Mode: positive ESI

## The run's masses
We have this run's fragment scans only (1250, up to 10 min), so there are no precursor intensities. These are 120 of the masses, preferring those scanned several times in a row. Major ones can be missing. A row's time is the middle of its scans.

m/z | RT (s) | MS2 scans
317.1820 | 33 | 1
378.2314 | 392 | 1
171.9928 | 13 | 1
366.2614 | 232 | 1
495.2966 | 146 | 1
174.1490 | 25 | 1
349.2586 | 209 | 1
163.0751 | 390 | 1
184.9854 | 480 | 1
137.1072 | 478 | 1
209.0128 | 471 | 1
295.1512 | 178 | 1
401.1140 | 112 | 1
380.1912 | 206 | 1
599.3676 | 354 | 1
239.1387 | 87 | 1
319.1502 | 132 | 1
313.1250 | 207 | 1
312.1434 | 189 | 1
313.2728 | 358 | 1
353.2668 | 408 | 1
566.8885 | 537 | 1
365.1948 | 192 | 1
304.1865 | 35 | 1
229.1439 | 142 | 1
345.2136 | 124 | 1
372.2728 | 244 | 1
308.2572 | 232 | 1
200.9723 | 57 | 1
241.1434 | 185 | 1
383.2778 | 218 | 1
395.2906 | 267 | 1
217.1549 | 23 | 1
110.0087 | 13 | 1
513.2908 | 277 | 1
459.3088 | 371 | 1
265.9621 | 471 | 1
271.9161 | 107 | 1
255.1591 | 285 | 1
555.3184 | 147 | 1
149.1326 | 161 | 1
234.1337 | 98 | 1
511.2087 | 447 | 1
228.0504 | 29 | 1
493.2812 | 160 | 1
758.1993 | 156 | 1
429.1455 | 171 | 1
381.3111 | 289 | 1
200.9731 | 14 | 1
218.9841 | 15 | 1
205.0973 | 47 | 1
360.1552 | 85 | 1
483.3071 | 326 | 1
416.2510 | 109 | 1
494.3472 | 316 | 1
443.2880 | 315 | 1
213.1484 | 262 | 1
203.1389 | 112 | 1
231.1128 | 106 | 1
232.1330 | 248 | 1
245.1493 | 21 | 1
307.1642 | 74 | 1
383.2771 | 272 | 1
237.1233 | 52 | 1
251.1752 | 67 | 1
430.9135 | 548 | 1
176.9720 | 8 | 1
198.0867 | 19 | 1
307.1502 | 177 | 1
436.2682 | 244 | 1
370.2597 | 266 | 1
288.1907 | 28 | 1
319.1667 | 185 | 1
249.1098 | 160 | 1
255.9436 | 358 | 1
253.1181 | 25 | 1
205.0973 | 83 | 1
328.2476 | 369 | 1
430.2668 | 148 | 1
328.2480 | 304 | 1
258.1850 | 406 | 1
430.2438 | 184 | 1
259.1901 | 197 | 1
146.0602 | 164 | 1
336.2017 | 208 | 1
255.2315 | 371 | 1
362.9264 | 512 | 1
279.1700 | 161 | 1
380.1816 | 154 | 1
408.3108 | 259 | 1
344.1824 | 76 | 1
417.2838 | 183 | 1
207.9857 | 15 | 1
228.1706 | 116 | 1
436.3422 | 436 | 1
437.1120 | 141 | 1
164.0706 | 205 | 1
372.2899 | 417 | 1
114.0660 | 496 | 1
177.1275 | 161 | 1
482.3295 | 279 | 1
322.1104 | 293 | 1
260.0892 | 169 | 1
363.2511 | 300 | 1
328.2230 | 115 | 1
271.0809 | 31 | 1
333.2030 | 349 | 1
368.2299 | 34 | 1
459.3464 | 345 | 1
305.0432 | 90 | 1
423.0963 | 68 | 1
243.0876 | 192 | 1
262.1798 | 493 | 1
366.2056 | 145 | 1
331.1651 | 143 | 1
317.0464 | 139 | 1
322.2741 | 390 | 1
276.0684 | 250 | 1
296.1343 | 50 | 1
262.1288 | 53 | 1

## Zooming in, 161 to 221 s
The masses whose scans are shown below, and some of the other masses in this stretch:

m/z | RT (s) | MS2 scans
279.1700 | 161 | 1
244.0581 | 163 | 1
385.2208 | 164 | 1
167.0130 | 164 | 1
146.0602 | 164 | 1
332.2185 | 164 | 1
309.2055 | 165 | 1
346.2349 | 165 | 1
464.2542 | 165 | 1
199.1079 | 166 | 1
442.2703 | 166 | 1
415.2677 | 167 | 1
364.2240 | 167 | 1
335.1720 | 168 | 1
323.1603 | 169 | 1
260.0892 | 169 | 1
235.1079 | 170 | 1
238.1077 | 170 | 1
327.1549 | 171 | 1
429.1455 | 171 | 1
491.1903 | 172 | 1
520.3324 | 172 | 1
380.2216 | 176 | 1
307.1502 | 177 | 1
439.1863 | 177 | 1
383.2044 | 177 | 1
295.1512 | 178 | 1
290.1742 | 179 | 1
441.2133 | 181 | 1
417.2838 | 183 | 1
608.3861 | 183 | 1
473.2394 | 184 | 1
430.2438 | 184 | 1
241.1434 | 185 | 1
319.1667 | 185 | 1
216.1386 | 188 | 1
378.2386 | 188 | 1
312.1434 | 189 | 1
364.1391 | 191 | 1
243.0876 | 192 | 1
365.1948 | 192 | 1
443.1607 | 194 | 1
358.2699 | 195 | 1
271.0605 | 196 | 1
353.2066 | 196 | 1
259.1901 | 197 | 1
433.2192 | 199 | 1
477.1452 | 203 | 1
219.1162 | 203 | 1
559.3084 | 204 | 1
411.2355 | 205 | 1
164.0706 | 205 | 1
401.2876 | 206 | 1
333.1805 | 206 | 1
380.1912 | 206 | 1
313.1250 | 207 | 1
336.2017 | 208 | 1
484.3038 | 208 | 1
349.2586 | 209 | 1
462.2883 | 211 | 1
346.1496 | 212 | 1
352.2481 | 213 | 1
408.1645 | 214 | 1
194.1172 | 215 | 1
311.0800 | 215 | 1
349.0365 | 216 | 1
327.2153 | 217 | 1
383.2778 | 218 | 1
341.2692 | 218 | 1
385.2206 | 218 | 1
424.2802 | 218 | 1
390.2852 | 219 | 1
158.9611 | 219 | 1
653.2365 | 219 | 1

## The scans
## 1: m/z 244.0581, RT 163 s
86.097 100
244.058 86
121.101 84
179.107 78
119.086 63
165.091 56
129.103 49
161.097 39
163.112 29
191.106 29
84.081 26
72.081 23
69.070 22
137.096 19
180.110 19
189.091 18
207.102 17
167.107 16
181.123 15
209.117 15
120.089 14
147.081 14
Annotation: Ion formula C11H11NNaO4+; adduct and structure open. Another ion of the same compound would help confirm this. Some main peaks are unassigned, so the spectrum may be mixed.

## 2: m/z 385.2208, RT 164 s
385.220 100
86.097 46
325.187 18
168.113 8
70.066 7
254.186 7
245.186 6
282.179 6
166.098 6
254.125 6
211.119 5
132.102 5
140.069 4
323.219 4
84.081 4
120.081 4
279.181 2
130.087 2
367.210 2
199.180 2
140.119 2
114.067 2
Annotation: Ion formula probably C16H29N6O5+.
Assigned peaks:
- m/z 385.220 precursor
- m/z 367.210 C16H27N6O4+ (H2O lost)
- m/z 325.187 C15H25N4O4+ (CH4N2O lost)
- m/z 323.219 C15H27N6O2+ (CH2O3 lost)
- m/z 282.179 C12H22N6O2+•
- m/z 279.181 C14H23N4O2+ (C2H6N2O3 lost)
- m/z 254.186 C13H24N3O2+ (C3H5N3O3 lost)
- m/z 254.125 C10H16N5O3+ (C6H13NO2 lost)
- m/z 245.186 C12H25N2O3+ (C4H4N4O2 lost)
- m/z 211.119 C9H15N4O2+ (C7H14N2O3 lost)
- m/z 199.180 C11H23N2O+ (C5H6N4O4 lost)
- m/z 168.113 C8H14N3O+
- m/z 166.098 C8H12N3O+
- m/z 140.119 C7H14N3+
- m/z 132.102 C6H14NO2+
- m/z 130.087 C6H12NO2+
- m/z 120.081 C8H10N+
- m/z 86.097 C5H12N+
- m/z 84.081 C5H10N+
- m/z 70.066 C4H8N+

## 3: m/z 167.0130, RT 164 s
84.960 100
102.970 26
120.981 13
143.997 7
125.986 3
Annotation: Reads as inorganic or metal-containing ion.

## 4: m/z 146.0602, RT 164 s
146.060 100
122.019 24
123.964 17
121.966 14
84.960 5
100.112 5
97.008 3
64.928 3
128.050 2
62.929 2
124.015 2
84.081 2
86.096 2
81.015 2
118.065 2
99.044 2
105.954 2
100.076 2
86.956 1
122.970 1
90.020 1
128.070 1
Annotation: Ion formula probably C9H8NO+.

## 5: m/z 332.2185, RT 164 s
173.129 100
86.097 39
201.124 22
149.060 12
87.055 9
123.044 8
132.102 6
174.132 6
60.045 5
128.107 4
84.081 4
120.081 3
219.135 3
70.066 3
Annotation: C15H30N3O5+; most likely C15H29N3O5 as [M+H]+. No structure assigned. Class: Carboxylic acids and derivatives.
Possible structures for C15H29N3O5 [M+H]+ (probability):
- Ser-Ile-Ile, CCC(C)C(NC(=O)C(NC(=O)C(N)CO)C(C)CC)C(=O)O, p=0.16
- Ser-Ile-Leu, CCC(C)C(NC(=O)C(N)CO)C(=O)NC(CC(C)C)C(=O)O, p=0.10
- Ser-Leu-Leu, CC(C)CC(NC(=O)C(CC(C)C)NC(=O)C(N)CO)C(=O)O, p=0.04
- Ser-Leu-Ile, CCC(C)C(NC(=O)C(CC(C)C)NC(=O)C(N)CO)C(=O)O, p=0.04
- not listed, p=0.66
Assigned peaks:
- m/z 201.124 C9H17N2O3+ (C6H13NO2 lost)
- m/z 173.129 C8H17N2O2+ (C7H13NO3 lost)
- m/z 149.060 C9H9O2+
- m/z 132.102 C6H14NO2+
- m/z 128.107 C7H14NO+
- m/z 123.044 C7H7O2+
- m/z 87.055 C3H7N2O+
- m/z 86.097 C5H12N+
- m/z 60.045 C2H6NO+

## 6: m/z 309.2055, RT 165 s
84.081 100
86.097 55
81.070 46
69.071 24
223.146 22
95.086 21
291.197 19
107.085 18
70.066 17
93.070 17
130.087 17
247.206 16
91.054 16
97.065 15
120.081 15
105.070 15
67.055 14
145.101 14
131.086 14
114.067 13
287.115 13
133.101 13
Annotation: Small ions: 145.101 C11H13+, 133.101 C10H13+, 131.086 C10H11+, 130.087 C6H12NO2+, 120.081 C8H10N+, 107.085 C8H11+, 105.070 C8H9+, 97.065 C6H9O+, 95.086 C7H11+, 93.070 C7H9+, 91.054 C7H7+, 86.097 C5H12N+, 84.081 C5H10N+, 81.070 C6H9+, 70.066 C4H8N+, 69.071 C5H9+, 67.055 C5H7+. Possible markers: 120.081 (phenylalanine immonium), 91.054 (benzyl or tropylium), 86.097 (leucine or isoleucine immonium). No formula scored well. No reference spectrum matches.

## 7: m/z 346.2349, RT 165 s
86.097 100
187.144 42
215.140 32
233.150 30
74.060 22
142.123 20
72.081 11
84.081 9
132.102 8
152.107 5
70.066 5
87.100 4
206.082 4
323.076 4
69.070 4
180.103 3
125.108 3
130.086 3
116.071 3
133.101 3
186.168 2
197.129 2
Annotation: C16H32N3O5+; most likely C16H31N3O5 as [M+H]+. No structure assigned. Class: Polypeptides.
Possible structures for C16H31N3O5 [M+H]+ (probability):
- Thr-Ile-Ile, CCC(C)C(NC(=O)C(NC(=O)C(N)C(C)O)C(C)CC)C(=O)O, p=0.13
- Thr-Ile-Leu, CCC(C)C(NC(=O)C(N)C(C)O)C(=O)NC(CC(C)C)C(=O)O, p=0.07
- Thr-Leu-Ile, CCC(C)C(NC(=O)C(CC(C)C)NC(=O)C(N)C(C)O)C(=O)O, p=0.05
- not listed, p=0.75
Assigned peaks:
- m/z 233.150 C10H21N2O4+ (C6H11NO lost)
- m/z 215.140 C10H19N2O3+ (C6H13NO2 lost)
- m/z 187.144 C9H19N2O2+ (C7H13NO3 lost)
- m/z 152.107 C9H14NO+ (C7H18N2O4 lost)
- m/z 142.123 C8H16NO+
- m/z 132.102 C6H14NO2+
- m/z 86.097 C5H12N+
- m/z 84.081 C5H10N+
- m/z 74.060 C3H8NO+
- m/z 72.081 C4H10N+
- m/z 70.066 C4H8N+

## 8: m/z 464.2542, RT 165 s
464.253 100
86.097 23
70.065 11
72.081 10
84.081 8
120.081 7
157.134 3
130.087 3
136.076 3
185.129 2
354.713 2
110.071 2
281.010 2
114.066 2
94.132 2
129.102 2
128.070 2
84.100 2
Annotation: Ion formula probably C25H35N3NaO4+. Another ion of the same compound would help confirm this.
Assigned peaks:
- m/z 464.253 precursor
- m/z 185.129 C9H17N2O2+
- m/z 157.134 C8H17N2O+
- m/z 136.076 C8H10NO+
- m/z 130.087 C6H12NO2+
- m/z 129.102 C6H13N2O+
- m/z 128.070 C6H10NO2+
- m/z 120.081 C8H10N+
- m/z 114.066 C4H8N3O+
- m/z 110.071 C5H8N3+
- m/z 86.097 C5H12N+
- m/z 84.081 C5H10N+
- m/z 72.081 C4H10N+
- m/z 70.065 C4H8N+

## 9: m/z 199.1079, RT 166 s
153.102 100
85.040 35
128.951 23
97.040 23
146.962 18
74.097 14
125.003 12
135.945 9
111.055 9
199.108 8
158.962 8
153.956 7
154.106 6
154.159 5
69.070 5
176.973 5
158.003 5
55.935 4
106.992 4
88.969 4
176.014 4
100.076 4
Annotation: C9H15N2O3+; most likely C9H14N2O3 as [M+H]+. No structure assigned. Class: Carboxylic acids and derivatives.
Assigned peaks:
- m/z 199.108 precursor
- m/z 153.102 C8H13N2O+ (CH2O2 lost)
- m/z 111.055 C5H7N2O+ (C4H8O2 lost)
- m/z 97.040 C4H5N2O+ (C5H10O2 lost)
- m/z 85.040 C3H5N2O+ (C6H10O2 lost)
- m/z 74.097 C4H12N+ (C5H3NO3 lost)
- m/z 69.070 C5H9+ (C4H6N2O3 lost)

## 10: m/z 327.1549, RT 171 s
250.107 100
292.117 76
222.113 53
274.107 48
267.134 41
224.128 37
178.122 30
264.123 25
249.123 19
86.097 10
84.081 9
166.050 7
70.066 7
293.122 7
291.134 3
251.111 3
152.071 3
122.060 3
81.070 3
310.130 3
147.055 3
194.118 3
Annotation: Ion formula probably C15H23N2O6+.
Assigned peaks:
- m/z 292.117 C15H18NO5+ (H2O + NH3 lost)
- m/z 274.107 C15H16NO4+ (2 H2O + NH3 lost)
- m/z 267.134 C13H19N2O4+ (C2H4O2 lost)
- m/z 264.123 C14H18NO4+ (CH5NO2 lost)
- m/z 250.107 C13H16NO4+ (C2H7NO2 lost)
- m/z 249.123 C13H17N2O3+ (C2H6O3 lost)
- m/z 224.128 C12H18NO3+ (C3H5NO3 lost)
- m/z 222.113 C12H16NO3+ (C3H7NO3 lost)
- m/z 178.122 C11H16NO+ (C4H7NO5 lost)
- m/z 166.050 C8H8NO3+ (C7H15NO3 lost)
- m/z 86.097 C5H12N+
- m/z 84.081 C5H10N+
- m/z 70.066 C4H8N+

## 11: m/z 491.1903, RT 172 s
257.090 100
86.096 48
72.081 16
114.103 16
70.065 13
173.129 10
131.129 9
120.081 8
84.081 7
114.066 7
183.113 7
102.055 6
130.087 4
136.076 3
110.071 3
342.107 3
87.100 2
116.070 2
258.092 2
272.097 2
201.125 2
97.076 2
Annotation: Ion formula probably C24H28N4NaO6+.
Assigned peaks:
- m/z 183.113 C9H15N2O2+
- m/z 173.129 C8H17N2O2+
- m/z 131.129 C5H15N4+
- m/z 120.081 C8H10N+
- m/z 114.103 C5H12N3+
- m/z 114.066 C4H8N3O+
- m/z 102.055 C4H8NO2+
- m/z 86.096 C5H12N+
- m/z 84.081 C5H10N+
- m/z 72.081 C4H10N+
- m/z 70.065 C4H8N+

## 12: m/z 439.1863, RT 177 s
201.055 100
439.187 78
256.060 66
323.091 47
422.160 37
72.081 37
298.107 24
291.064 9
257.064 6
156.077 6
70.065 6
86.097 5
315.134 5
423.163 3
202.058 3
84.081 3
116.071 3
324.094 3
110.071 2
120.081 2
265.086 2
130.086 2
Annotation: Ion formula probably C24H27N2O6+.
Assigned peaks:
- m/z 439.187 precursor
- m/z 422.160 C24H24NO6+ (NH3 lost)
- m/z 323.091 C19H15O5+ (C5H12N2O lost)
- m/z 315.134 C17H19N2O4+ (C7H8O2 lost)
- m/z 298.107 C17H16NO4+ (C7H11NO2 lost)
- m/z 291.064 C18H11O4+ (C6H16N2O2 lost)
- m/z 256.060 C14H10NO4+ (C10H17NO2 lost)
- m/z 201.055 C12H9O3+
- m/z 86.097 C5H12N+
- m/z 72.081 C4H10N+
- m/z 70.065 C4H8N+

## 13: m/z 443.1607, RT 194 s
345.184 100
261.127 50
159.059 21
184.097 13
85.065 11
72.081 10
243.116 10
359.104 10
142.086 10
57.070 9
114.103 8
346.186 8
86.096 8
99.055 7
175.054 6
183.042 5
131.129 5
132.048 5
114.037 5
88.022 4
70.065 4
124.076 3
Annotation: C16H32N2O8PS+; most likely C16H31N2O8PS as [M+H]+. No structure assigned. Class: Carboxylic acids and derivatives.
Assigned peaks:
- m/z 359.104 C11H24N2O7PS+ (C5H8O lost)
- m/z 345.184 C16H29N2O4S+ (H3PO4 lost)
- m/z 261.127 C11H21N2O3S+ (C5H11O5P lost)
- m/z 184.097 C9H14NO3+
- m/z 183.042 C5H12O5P+
- m/z 159.059 C6H11N2OS+
- m/z 142.086 C7H12NO2+
- m/z 132.048 C5H10NOS+
- m/z 114.037 C5H8NS+
- m/z 99.055 C4H7N2O+
- m/z 88.022 C3H6NS+
- m/z 86.096 C5H12N+
- m/z 85.065 C5H9O+
- m/z 72.081 C4H10N+
- m/z 57.070 C4H9+

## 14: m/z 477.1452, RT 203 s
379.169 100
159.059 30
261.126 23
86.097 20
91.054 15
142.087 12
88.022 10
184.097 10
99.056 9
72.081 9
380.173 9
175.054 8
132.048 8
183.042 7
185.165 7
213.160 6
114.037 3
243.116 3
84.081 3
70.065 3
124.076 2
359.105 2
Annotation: C19H30N2O8PS+; most likely C19H29N2O8PS as [M+H]+. No structure assigned. Class: Carboxylic acids and derivatives.
Possible structures for C19H29N2O8PS [M+H]+ (probability):
- CC(C)(COP(=O)(O)O)C(O)C(=O)NCCC(=O)NCCSC(=O)Cc1ccccc1 (in silico), p=0.22
- not listed, p=0.78
Assigned peaks:
- m/z 379.169 C19H27N2O4S+ (H3PO4 lost)
- m/z 213.160 C11H21N2O2+
- m/z 185.165 C10H21N2O+
- m/z 184.097 C9H14NO3+
- m/z 183.042 C5H12O5P+
- m/z 159.059 C6H11N2OS+
- m/z 142.087 C7H12NO2+
- m/z 132.048 C5H10NOS+
- m/z 99.056 C4H7N2O+
- m/z 91.054 C7H7+
- m/z 88.022 C3H6NS+
- m/z 86.097 C5H12N+
- m/z 72.081 C4H10N+

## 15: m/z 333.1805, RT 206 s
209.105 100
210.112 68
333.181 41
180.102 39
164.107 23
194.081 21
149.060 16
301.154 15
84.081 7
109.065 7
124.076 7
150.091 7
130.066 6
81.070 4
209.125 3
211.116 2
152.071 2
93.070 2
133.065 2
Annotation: Ion formula probably C18H25N2O4+.
Assigned peaks:
- m/z 333.181 precursor
- m/z 301.154 C17H21N2O3+ (CH4O lost)
- m/z 210.112 C11H16NO3+ (C7H9NO lost)
- m/z 209.105 C11H15NO3+•
- m/z 194.081 C10H12NO3+ (C8H13NO lost)
- m/z 180.102 C10H14NO2+ (C8H11NO2 lost)
- m/z 164.107 C10H14NO+ (C8H11NO3 lost)
- m/z 150.091 C9H12NO+ (C9H13NO3 lost)
- m/z 149.060 C9H9O2+ (C9H16N2O2 lost)
- m/z 130.066 C9H8N+
- m/z 124.076 C7H10NO+
- m/z 109.065 C7H9O+
- m/z 84.081 C5H10N+

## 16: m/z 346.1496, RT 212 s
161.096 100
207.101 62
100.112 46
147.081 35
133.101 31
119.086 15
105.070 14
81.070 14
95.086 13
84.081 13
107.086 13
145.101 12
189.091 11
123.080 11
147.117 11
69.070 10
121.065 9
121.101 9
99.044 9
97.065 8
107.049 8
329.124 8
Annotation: Ion formula C15H24NO8+; adduct and structure open.
Assigned peaks:
- m/z 329.124 C15H21O8+ (NH3 lost)
- m/z 207.101 C12H15O3+ (C3H9NO5 lost)
- m/z 189.091 C12H13O2+
- m/z 161.096 C11H13O+ (C4H11NO7 lost)
- m/z 147.117 C11H15+ (C4H9NO8 lost)
- m/z 147.081 C10H11O+ (C5H13NO7 lost)
- m/z 145.101 C11H13+
- m/z 133.101 C10H13+
- m/z 123.080 C8H11O+
- m/z 121.101 C9H13+
- m/z 121.065 C8H9O+
- m/z 119.086 C9H11+
- m/z 107.086 C8H11+
- m/z 107.049 C7H7O+
- m/z 105.070 C8H9+
- m/z 99.044 C5H7O2+
- m/z 97.065 C6H9O+
- m/z 95.086 C7H11+
- m/z 81.070 C6H9+
- m/z 69.070 C5H9+

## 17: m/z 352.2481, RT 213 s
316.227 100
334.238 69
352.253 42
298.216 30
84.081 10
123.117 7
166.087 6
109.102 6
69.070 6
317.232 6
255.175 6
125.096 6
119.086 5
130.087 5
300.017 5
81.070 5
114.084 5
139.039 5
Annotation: C20H34NO4+; most likely C20H33NO4 as [M+H]+. No structure assigned.
Assigned peaks:
- m/z 334.238 C20H32NO3+ (H2O lost)
- m/z 316.227 C20H30NO2+ (2 H2O lost)
- m/z 298.216 C20H28NO+ (3 H2O lost)
- m/z 255.175 C18H23O+
- m/z 166.087 C9H12NO2+ (C11H22O2 lost)
- m/z 139.039 C7H7O3+
- m/z 130.087 C6H12NO2+
- m/z 125.096 C8H13O+
- m/z 123.117 C9H15+
- m/z 119.086 C9H11+
- m/z 109.102 C8H13+
- m/z 84.081 C5H10N+
- m/z 81.070 C6H9+
- m/z 69.070 C5H9+

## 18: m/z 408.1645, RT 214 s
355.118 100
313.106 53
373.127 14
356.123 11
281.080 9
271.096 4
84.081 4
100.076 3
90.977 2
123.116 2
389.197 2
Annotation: C20H26NO8+; most likely C20H22O8 as [M+NH4]+. No structure assigned.
Possible structures for C20H22O8 [M+NH4]+ (probability):
- COc1cc(CCC(=O)O)cc(-c2cc(CCC(=O)O)cc(OC)c2O)c1O, p=0.19
- not listed, p=0.81
Assigned peaks:
- m/z 373.127 C20H21O7+ (H2O + NH3 lost)
- m/z 355.118 C20H19O6+ (2 H2O + NH3 lost)
- m/z 313.106 C18H17O5+
- m/z 281.080 C17H13O4+
- m/z 271.096 C16H15O4+ (C4H11NO4 lost)

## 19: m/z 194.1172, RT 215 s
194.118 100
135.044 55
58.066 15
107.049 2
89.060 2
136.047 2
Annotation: [M]+ of C11H16NO2; best candidate, uncertain: (4-carboxyphenyl)methyl-trimethylazanium, C[N+](C)(C)Cc1ccc(C(=O)O)cc1.
Possible structures for C11H16NO2 [M]+ (probability):
- (4-carboxyphenyl)methyl-trimethylazanium, C[N+](C)(C)Cc1ccc(C(=O)O)cc1, p=0.58
- (3-carboxyphenyl)methyl-trimethylazanium, C[N+](C)(C)Cc1cccc(C(=O)O)c1, p=0.06
- not listed, p=0.36
Assigned peaks:
- m/z 194.118 precursor
- m/z 135.044 C8H7O2+ (C3H9N lost)
- m/z 107.049 C7H7O+ (C4H9NO lost)
- m/z 58.066 C3H8N+ (C8H8O2 lost)

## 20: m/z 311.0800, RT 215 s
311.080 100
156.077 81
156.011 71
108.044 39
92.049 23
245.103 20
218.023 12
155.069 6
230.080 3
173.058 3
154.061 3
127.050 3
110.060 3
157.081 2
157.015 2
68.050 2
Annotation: Level 2: Sulfadimethoxine | C12H14N4O4S | [M+H]+ | COc1cc(NS(=O)(=O)c2ccc(N)cc2)nc(OC)n1 Could also be Sulfadoxine (COc1ncnc(NS(=O)(=O)c2ccc(N)cc2)c1OC). Compound class: Benzenoids > Benzene and substituted derivatives.
Assigned peaks:
- m/z 311.080 precursor
- m/z 245.103 C12H13N4O2+ (H2O2S lost)
- m/z 218.023 C6H8N3O4S+ (C6H7N lost)
- m/z 156.077 C6H10N3O2+ (C6H5NO2S lost)
- m/z 156.011 C6H6NO2S+ (C6H9N3O2 lost)
- m/z 154.061 C6H8N3O2+ (C6H7NO2S lost)
- m/z 127.050 C5H7N2O2+ (C7H8N2O2S lost)
- m/z 110.060 C6H8NO+
- m/z 108.044 C6H6NO+
- m/z 92.049 C6H6N+

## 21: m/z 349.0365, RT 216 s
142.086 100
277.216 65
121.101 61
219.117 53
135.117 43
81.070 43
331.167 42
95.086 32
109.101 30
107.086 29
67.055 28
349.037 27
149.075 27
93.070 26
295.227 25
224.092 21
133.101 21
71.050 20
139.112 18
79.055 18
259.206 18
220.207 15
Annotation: Comes out with scan 20, and together they fit one molecule, C12H14N4O4S, as [M+H]+ there and [M+K]+ here. Likely Sulfadimethoxine, COc1cc(NS(=O)(=O)c2ccc(N)cc2)nc(OC)n1 (C12H14N4O4S, [M+K]+). Class: Benzene and substituted derivatives. Another ion of the same compound would help confirm this.
Assigned peaks:
- m/z 349.037 precursor
- m/z 224.092 C11H14NO4+ (CKN3S lost)
- m/z 142.086 C7H12NO2+
- m/z 133.101 C10H13+
- m/z 121.101 C9H13+
- m/z 109.101 C8H13+
- m/z 107.086 C8H11+
- m/z 95.086 C7H11+
- m/z 93.070 C7H9+
- m/z 81.070 C6H9+
- m/z 79.055 C6H7+
- m/z 71.050 C4H7O+
- m/z 67.055 C5H7+

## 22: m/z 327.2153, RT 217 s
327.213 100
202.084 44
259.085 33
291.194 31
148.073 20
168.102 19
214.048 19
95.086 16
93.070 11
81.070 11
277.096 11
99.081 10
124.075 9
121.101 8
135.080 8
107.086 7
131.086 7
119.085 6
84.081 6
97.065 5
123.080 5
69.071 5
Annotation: Precursor loses 2 H2O to 291.194. Small ions: 131.086 C10H11+, 121.101 C9H13+, 119.085 C9H11+, 107.086 C8H11+, 99.081 C6H11O+, 97.065 C6H9O+, 95.086 C7H11+, 93.070 C7H9+, 84.081 C5H10N+, 81.070 C6H9+, 69.071 C5H9+. No formula scored well. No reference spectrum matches.

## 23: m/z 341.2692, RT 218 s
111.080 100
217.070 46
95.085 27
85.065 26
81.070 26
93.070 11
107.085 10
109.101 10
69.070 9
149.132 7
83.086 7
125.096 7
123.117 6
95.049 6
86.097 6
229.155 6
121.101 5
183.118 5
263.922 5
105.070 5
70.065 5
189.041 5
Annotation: C20H37O4+; most likely C20H36O4 as [M+H]+. No structure assigned.
Assigned peaks:
- m/z 149.132 C11H17+ (C9H20O4 lost)
- m/z 125.096 C8H13O+
- m/z 123.117 C9H15+
- m/z 121.101 C9H13+
- m/z 111.080 C7H11O+
- m/z 109.101 C8H13+
- m/z 107.085 C8H11+
- m/z 105.070 C8H9+
- m/z 95.085 C7H11+
- m/z 95.049 C6H7O+
- m/z 93.070 C7H9+
- m/z 85.065 C5H9O+
- m/z 83.086 C6H11+
- m/z 81.070 C6H9+
- m/z 69.070 C5H9+

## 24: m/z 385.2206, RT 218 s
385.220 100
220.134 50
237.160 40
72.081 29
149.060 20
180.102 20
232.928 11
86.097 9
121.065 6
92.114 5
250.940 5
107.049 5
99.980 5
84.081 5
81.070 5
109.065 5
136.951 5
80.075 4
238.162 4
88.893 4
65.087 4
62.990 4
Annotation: Small ions: 121.065 C8H9O+, 109.065 C7H9O+, 86.097 C5H12N+, 84.081 C5H10N+, 81.070 C6H9+, 72.081 C4H10N+. Possible markers: 86.097 (leucine or isoleucine immonium). No formula scored well. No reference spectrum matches.

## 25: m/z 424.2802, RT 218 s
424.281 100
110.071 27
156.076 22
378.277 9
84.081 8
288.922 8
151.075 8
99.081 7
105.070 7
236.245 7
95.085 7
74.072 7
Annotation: C22H38N3O5+; most likely C22H37N3O5 as [M+H]+. No structure assigned. Class: Carboxylic acids and derivatives.
Possible structures for C22H37N3O5 [M+H]+ (probability):
- O=C(O)CCCCCCCCCCCCCCC(=O)NC(Cc1cnc[nH]1)C(=O)O (in silico), p=0.20
- not listed, p=0.80
Assigned peaks:
- m/z 424.281 precursor
- m/z 378.277 C21H36N3O3+ (CH2O2 lost)
- m/z 156.076 C6H10N3O2+
- m/z 151.075 C9H11O2+
- m/z 110.071 C5H8N3+
- m/z 105.070 C8H9+
- m/z 99.081 C6H11O+
- m/z 95.085 C7H11+
- m/z 84.081 C5H10N+

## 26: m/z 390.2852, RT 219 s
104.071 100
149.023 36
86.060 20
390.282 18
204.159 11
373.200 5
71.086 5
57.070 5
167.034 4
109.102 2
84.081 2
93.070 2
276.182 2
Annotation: Ion formula probably C20H40NO6+. A better scan would help confirm this.
Assigned peaks:
- m/z 390.282 precursor
- m/z 204.159 C10H22NO3+ (C10H18O3 lost)
- m/z 167.034 C8H7O4+
- m/z 149.023 C8H5O3+
- m/z 71.086 C5H11+
- m/z 57.070 C4H9+

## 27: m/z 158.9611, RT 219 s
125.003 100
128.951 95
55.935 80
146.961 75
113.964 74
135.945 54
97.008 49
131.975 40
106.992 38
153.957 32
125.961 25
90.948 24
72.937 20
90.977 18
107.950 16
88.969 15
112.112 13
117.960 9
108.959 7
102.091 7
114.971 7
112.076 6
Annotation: Reads as inorganic or metal-containing ion.

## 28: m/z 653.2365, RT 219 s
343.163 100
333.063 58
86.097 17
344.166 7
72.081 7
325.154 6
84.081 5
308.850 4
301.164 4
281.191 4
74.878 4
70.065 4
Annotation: Small ions: 86.097 C5H12N+, 84.081 C5H10N+, 72.081 C4H10N+. Possible markers: 86.097 (leucine or isoleucine immonium). Candidate ion formulas, none certain: C24H42N2NaO17+ 0.09. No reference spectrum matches.

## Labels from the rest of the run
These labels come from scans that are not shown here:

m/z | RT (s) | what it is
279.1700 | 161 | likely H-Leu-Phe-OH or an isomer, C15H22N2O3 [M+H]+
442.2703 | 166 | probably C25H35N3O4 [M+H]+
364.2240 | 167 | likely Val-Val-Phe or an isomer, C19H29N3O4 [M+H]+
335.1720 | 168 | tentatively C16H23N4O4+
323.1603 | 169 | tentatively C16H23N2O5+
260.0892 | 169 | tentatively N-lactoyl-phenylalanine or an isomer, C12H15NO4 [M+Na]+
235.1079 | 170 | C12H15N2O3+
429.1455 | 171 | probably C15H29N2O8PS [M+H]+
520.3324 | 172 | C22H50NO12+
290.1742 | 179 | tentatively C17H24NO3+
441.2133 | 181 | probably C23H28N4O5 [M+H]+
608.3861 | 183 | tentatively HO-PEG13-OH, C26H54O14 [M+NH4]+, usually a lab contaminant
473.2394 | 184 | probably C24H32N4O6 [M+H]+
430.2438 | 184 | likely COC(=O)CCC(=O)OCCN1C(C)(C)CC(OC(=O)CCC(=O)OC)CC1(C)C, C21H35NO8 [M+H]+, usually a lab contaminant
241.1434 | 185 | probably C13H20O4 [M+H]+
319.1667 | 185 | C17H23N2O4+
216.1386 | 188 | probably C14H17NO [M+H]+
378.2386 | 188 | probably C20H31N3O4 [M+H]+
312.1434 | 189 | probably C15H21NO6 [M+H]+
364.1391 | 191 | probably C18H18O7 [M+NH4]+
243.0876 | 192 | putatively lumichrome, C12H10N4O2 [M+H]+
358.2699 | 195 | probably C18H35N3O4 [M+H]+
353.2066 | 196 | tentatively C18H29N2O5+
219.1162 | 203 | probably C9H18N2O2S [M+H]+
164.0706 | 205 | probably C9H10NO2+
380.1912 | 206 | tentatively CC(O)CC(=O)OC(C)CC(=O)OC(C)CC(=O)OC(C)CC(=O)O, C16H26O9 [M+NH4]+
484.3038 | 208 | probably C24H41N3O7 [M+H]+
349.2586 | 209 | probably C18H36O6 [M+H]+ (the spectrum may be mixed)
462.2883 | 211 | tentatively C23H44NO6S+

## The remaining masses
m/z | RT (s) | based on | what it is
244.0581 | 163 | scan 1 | probably C11H11NNaO4+ (the spectrum may be mixed)
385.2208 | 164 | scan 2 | tentatively C16H29N6O5+
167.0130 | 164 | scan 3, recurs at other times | probably an inorganic or metal-containing ion (perhaps background, or a peak's tail)
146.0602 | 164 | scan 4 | tentatively C9H8NO+
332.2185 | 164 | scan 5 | probably C15H29N3O5 [M+H]+
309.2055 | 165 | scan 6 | unknown
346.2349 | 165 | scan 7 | probably C16H31N3O5 [M+H]+
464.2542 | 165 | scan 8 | tentatively C25H35N3NaO4+
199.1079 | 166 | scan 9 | probably C9H14N2O3 [M+H]+
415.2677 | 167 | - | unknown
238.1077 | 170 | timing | probably [M+H]+ of the molecule that gives 260.0892 (tentatively N-lactoyl-phenylalanine or an isomer)
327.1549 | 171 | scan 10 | tentatively C15H23N2O6+
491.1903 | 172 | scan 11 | tentatively C24H28N4NaO6+
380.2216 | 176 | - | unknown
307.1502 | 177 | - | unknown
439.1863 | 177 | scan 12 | tentatively C24H27N2O6+
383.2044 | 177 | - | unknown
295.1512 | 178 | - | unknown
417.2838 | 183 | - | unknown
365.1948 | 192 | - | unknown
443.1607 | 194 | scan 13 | probably C16H31N2O8PS [M+H]+
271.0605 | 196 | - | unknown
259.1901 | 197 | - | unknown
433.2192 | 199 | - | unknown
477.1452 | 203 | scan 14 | probably C19H29N2O8PS [M+H]+
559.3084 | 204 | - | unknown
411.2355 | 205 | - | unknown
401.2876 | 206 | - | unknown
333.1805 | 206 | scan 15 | tentatively C18H25N2O4+
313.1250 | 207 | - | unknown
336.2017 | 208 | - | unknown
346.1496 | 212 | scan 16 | C15H24NO8+
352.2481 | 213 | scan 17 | probably C20H33NO4 [M+H]+
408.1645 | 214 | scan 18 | probably C20H22O8 [M+NH4]+
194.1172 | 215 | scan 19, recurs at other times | tentatively (4-carboxyphenyl)methyl-trimethylazanium, C11H16NO2 [M]+, usually a lab contaminant (perhaps background, or a peak's tail)
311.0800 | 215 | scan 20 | putatively Sulfadimethoxine or an isomer, C12H14N4O4S [M+H]+, often an added standard
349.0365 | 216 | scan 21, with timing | probably [M+K]+ of the molecule that gives 311.0800 (putatively Sulfadimethoxine or an isomer), often an added standard
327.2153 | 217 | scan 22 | unknown
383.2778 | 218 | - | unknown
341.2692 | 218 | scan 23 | probably C20H36O4 [M+H]+
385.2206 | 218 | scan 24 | unknown
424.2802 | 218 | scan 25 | probably C22H37N3O5 [M+H]+
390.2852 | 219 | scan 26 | tentatively C20H40NO6+
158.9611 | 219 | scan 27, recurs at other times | probably an inorganic or metal-containing ion (perhaps background, or a peak's tail)
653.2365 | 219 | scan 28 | unknown

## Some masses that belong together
- At 169 s, 2 masses probably come from one molecule, tentatively N-lactoyl-phenylalanine or an isomer (C12H15NO4): 260.0892 [M+Na]+ and 238.1077 [M+H]+.
- At 215 s, 2 masses probably come from one molecule, putatively Sulfadimethoxine or an isomer (C12H14N4O4S), often an added standard: 311.0800 [M+H]+ and 349.0365 [M+K]+.